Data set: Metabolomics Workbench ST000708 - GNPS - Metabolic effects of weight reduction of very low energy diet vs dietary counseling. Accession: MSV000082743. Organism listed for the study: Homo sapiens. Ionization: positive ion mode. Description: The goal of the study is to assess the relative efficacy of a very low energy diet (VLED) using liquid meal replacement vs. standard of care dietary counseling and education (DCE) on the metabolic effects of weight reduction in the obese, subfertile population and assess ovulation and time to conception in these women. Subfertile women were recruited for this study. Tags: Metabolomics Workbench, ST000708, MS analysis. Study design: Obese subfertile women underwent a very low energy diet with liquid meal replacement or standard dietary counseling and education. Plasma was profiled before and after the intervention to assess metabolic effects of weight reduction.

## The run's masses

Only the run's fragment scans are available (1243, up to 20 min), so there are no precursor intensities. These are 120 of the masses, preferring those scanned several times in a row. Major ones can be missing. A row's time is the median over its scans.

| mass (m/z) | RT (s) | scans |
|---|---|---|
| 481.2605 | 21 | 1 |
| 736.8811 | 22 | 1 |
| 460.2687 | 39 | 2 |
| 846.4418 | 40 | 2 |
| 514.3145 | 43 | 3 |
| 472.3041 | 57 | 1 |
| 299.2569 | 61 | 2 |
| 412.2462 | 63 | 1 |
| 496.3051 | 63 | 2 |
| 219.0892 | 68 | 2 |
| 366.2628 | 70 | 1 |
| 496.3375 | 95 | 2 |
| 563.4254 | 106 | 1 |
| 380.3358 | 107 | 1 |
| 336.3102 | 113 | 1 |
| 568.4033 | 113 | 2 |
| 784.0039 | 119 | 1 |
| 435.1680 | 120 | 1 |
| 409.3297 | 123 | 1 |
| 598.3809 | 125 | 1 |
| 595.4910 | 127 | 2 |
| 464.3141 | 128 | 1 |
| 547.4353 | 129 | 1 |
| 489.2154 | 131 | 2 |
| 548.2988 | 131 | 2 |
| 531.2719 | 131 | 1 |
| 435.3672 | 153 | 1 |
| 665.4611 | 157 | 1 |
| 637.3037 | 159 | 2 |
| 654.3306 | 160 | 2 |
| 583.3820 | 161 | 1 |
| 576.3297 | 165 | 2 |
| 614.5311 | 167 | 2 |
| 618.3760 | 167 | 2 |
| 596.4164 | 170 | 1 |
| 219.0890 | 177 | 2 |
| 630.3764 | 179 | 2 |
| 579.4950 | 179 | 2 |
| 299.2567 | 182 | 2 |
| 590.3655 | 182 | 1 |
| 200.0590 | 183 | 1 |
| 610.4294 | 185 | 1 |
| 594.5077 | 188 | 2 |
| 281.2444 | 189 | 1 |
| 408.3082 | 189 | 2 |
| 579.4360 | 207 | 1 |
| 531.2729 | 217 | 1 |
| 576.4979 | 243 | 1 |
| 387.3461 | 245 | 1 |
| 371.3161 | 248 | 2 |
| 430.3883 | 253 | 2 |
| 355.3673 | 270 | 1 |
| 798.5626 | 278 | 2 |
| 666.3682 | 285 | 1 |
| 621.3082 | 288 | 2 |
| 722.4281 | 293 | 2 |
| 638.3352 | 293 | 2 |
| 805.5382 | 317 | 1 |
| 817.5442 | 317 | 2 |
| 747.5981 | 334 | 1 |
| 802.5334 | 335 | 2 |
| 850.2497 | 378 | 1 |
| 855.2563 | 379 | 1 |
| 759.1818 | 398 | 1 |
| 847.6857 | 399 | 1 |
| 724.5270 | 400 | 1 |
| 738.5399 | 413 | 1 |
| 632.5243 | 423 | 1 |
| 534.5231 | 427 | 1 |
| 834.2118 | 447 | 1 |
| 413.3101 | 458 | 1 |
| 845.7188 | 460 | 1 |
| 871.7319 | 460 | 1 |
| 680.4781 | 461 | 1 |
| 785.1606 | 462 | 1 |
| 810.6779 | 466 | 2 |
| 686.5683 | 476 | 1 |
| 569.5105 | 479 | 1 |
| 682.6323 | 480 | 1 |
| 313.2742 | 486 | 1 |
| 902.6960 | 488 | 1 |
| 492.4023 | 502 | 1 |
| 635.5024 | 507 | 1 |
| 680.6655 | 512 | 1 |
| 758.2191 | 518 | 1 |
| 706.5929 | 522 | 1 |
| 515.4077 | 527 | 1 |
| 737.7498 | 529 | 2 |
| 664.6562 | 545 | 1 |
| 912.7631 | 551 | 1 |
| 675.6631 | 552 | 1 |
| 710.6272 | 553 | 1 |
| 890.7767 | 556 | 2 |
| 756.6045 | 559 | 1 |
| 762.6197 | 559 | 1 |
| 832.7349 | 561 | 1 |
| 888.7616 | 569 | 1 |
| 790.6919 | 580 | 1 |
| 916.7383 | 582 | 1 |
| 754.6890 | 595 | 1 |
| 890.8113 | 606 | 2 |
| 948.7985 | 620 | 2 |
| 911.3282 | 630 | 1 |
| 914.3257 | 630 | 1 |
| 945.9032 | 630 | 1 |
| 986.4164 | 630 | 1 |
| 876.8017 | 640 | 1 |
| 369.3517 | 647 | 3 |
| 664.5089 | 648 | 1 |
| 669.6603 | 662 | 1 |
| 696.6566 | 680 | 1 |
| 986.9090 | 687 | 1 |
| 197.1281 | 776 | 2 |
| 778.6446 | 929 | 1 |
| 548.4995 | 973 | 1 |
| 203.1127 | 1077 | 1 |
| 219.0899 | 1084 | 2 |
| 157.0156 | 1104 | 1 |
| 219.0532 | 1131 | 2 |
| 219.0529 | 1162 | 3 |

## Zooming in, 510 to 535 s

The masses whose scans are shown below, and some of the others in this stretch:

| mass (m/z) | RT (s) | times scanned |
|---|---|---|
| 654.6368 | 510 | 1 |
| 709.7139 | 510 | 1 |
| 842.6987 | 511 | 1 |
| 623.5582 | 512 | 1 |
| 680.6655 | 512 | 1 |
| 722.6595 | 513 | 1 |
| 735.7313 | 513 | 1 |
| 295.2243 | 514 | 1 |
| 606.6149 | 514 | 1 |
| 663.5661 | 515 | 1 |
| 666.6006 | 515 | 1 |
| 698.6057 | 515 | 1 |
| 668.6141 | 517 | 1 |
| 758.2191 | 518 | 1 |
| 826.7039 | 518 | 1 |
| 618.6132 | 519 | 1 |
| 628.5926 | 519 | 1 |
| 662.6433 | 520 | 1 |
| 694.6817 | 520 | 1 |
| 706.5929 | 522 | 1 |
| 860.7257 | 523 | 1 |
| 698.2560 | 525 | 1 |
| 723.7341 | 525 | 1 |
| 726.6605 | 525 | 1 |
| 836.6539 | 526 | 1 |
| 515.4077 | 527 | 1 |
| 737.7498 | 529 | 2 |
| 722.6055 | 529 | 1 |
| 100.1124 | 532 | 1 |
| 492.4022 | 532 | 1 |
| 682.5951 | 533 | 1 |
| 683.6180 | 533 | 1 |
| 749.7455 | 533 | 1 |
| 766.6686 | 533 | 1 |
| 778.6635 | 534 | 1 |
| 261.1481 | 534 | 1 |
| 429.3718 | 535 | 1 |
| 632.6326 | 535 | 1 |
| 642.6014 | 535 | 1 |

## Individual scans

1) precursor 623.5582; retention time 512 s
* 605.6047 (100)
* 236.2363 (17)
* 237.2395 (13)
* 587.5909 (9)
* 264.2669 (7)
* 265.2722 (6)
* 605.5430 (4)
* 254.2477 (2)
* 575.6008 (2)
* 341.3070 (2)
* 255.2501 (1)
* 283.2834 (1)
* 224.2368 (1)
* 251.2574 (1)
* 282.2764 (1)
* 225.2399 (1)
Composition C39H75O5+; not identified further. Much of the strong signal is not assigned to this ion.

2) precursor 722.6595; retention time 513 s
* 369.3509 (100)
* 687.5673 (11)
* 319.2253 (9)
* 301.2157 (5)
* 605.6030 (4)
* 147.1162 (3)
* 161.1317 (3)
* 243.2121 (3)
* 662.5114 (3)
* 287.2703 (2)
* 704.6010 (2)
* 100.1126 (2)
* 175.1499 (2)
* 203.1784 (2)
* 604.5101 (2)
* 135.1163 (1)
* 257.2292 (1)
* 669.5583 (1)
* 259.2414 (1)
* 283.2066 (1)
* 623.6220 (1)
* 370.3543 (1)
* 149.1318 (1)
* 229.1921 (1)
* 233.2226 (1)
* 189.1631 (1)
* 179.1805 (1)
Tentative formulas, best first: C45H88NO5+, score 0.23.

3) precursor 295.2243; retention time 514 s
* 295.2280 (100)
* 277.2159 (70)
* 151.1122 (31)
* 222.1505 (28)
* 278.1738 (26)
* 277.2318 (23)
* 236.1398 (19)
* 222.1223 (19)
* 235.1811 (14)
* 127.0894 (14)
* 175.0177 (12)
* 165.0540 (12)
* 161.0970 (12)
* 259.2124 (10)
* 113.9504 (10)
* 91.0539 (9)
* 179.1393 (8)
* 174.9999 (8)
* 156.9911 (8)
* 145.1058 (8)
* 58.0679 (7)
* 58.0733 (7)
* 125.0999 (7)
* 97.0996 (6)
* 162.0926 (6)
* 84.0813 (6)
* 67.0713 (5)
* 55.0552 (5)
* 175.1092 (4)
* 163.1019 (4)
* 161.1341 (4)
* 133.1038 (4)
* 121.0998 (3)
Precursor loses H2O to 277.2159. Low-mass fragments fit 91.0539 C7H7+, 84.0813 C5H10N+, 55.0552 C4H7+.

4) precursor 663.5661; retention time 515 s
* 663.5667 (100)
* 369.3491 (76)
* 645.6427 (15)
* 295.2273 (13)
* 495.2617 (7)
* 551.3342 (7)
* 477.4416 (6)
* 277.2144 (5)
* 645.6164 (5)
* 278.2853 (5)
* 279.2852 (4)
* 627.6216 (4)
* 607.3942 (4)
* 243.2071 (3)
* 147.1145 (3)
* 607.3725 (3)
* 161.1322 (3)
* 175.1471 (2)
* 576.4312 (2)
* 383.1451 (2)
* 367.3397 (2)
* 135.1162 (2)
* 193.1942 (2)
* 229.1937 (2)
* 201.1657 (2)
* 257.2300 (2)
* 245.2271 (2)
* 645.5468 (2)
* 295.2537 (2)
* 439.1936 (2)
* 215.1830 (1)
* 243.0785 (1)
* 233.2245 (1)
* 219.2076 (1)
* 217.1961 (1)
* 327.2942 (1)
Tentative composition C45H75O3+. This spectrum alone may not be enough to confirm it.

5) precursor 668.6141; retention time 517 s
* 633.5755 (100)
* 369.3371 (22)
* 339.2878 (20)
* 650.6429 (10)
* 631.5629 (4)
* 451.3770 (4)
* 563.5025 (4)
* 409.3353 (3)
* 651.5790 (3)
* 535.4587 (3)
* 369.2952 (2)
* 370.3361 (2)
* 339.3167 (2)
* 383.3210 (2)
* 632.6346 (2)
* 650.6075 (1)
Tentative composition C41H82NO5+. This scan alone may not settle the call.

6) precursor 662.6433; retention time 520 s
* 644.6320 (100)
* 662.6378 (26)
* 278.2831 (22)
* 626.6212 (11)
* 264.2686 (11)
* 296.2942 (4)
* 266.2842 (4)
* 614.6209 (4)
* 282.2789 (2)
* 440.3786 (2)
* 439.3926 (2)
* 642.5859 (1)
A weak lead: Cer 43:2;O2, C43H83NO3, [M+H]+. Estimated probability 0.59.
Peak formulas, by exact mass:
  264.2686 C18H34N+
  278.2831 C19H36N+
  296.2942 C19H38NO+
  626.6212 C43H80NO+
  644.6320 C43H82NO2+
  662.6378 C43H84NO3+ precursor

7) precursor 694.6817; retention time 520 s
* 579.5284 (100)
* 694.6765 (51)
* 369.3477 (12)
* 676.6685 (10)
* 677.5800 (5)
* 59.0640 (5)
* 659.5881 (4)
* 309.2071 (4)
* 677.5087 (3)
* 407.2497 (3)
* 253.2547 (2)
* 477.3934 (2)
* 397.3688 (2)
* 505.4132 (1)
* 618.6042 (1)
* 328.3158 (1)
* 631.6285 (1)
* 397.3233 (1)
Reads as inorganic or metal-containing ion. This scan alone may not settle the call. Estimated probability 0.78.

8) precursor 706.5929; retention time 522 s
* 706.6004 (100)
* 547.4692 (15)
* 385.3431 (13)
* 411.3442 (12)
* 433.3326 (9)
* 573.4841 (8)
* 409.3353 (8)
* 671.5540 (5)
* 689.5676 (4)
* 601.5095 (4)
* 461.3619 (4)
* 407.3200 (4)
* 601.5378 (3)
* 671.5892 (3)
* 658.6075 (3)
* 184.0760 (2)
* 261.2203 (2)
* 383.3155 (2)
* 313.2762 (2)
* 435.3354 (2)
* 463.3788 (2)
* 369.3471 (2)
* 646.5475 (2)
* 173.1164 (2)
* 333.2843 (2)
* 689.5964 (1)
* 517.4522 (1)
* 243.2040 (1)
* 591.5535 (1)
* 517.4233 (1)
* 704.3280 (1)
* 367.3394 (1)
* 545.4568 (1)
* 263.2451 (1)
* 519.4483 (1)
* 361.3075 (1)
Composition C43H80NO6+; not identified further.

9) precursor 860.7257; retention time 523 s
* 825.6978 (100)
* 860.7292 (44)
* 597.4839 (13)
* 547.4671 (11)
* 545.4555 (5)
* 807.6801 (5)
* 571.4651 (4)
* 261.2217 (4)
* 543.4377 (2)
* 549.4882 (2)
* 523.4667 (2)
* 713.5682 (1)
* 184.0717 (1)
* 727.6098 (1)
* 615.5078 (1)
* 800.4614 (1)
C53H98NO7+; most likely C53H94O7 as [M+NH4]+. No structure assigned. Estimated probability 0.95.
Peak formulas, by exact mass:
  545.4555 C35H61O4+
  825.6978 C53H93O6+
  860.7292 C53H98NO7+ precursor

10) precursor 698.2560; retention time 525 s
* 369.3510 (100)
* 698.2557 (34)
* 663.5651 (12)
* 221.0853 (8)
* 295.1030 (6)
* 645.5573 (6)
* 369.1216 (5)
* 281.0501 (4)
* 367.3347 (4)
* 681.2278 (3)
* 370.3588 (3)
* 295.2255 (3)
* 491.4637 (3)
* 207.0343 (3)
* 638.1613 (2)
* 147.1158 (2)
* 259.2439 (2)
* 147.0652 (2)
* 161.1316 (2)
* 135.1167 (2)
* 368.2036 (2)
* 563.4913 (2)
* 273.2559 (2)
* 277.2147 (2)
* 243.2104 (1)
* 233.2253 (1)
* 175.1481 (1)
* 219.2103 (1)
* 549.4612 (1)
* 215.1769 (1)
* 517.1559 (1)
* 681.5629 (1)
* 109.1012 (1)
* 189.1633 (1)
Reads as siloxane background ion. This scan alone may not settle the call. Estimated probability 0.93.

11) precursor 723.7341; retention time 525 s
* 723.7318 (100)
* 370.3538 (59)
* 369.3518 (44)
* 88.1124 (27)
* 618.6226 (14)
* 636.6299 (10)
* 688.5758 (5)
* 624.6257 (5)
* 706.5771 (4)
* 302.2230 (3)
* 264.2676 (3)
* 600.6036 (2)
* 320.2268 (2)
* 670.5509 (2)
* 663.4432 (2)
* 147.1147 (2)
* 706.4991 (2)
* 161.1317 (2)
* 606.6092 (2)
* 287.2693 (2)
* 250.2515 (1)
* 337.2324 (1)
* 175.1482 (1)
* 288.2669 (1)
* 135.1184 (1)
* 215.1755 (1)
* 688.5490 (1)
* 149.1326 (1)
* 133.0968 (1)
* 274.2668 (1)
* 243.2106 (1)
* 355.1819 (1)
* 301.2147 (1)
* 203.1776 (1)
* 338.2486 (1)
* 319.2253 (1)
Low-mass fragments fit 88.1124 C5H14N+. Tentative formulas, best first: C46H95N2O3+, score 0.42.

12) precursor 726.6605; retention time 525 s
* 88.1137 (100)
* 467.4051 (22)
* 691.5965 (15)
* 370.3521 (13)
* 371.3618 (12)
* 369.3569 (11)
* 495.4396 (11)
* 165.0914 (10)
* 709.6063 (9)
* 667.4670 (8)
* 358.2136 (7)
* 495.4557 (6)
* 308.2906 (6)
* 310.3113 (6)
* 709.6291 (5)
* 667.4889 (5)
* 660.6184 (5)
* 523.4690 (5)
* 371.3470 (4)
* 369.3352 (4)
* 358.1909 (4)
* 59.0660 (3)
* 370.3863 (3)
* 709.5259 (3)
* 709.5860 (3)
Composition C44H88NO6+; not identified further. This scan alone may not settle the call.

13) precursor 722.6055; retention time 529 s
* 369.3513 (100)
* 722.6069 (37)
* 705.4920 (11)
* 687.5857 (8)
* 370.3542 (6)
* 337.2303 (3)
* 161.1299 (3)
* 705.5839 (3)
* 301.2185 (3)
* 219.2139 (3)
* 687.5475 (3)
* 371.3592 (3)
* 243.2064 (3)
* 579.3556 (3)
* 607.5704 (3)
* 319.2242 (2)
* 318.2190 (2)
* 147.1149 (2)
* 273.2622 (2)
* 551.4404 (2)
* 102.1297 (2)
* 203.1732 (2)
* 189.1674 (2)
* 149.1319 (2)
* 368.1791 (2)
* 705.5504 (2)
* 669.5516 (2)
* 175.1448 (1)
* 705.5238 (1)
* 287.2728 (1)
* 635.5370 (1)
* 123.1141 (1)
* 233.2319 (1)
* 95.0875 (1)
Likely the lipid CE 20:4;O2 (C47H76O4, [M+NH4]+). This scan alone may not settle the call. Estimated probability 0.81.
Peak formulas, by exact mass:
  369.3513 C27H45+
  722.6069 C47H80NO4+ precursor

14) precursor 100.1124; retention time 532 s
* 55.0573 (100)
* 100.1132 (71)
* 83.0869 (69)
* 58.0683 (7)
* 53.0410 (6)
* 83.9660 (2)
Composition C6H14N+; not identified further.

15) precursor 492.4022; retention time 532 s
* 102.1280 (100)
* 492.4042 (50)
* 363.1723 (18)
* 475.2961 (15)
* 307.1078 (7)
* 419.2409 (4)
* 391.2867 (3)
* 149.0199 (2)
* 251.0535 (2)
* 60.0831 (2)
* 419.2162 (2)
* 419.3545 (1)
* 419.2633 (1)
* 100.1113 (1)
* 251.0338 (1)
Low-mass fragments fit 102.1280 C6H16N+. Tentative formulas, best first: C30H54NO4+, score 0.33.

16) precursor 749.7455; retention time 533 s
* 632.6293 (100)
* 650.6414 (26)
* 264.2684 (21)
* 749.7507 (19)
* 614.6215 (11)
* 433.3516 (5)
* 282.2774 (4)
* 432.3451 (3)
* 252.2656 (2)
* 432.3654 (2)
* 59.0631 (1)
Tentative formulas, best first: C48H97N2O3+, score 0.11.

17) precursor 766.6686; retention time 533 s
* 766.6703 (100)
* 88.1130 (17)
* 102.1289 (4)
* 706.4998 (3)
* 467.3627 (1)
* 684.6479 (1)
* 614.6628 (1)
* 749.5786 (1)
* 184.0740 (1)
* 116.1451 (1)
Low-mass fragments fit 102.1289 C6H16N+, 88.1130 C5H14N+.

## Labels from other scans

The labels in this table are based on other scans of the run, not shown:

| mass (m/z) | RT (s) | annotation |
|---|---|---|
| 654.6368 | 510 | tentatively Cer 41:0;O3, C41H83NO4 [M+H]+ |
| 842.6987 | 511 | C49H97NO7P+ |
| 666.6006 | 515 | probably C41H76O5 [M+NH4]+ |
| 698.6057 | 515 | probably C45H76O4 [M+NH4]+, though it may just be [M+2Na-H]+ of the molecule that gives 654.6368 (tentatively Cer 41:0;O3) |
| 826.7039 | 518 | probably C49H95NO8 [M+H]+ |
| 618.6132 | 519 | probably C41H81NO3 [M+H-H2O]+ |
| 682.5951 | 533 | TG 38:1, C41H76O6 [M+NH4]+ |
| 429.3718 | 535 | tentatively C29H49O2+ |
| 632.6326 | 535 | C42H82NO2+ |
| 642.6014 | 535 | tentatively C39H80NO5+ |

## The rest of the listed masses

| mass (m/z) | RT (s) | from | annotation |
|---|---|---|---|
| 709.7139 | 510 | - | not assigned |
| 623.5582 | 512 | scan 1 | probably C39H75O5+ (the spectrum may be mixed) |
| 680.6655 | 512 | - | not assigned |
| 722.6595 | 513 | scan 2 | not assigned |
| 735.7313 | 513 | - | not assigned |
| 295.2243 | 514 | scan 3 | not assigned |
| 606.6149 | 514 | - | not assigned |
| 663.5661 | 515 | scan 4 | tentatively C45H75O3+ |
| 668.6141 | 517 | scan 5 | tentatively C41H82NO5+ |
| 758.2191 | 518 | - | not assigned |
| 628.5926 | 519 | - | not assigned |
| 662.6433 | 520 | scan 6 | tentatively Cer 43:2;O2, C43H83NO3 [M+H]+ |
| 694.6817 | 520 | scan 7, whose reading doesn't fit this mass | not assigned |
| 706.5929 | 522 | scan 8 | probably C43H80NO6+ |
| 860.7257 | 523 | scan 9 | probably C53H94O7 [M+NH4]+ |
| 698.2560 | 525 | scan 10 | probably a siloxane background ion |
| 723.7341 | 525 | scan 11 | not assigned |
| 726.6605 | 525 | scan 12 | probably C44H88NO6+ |
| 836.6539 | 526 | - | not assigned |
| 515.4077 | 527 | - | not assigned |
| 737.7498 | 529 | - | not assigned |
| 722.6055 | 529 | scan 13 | likely CE 20:4;O2, C47H76O4 [M+NH4]+ |
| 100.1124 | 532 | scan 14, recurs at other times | probably C6H14N+ (perhaps background, or a peak's tail) |
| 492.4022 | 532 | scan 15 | not assigned |
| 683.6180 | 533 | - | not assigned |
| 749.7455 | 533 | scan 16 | not assigned |
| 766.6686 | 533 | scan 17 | not assigned |
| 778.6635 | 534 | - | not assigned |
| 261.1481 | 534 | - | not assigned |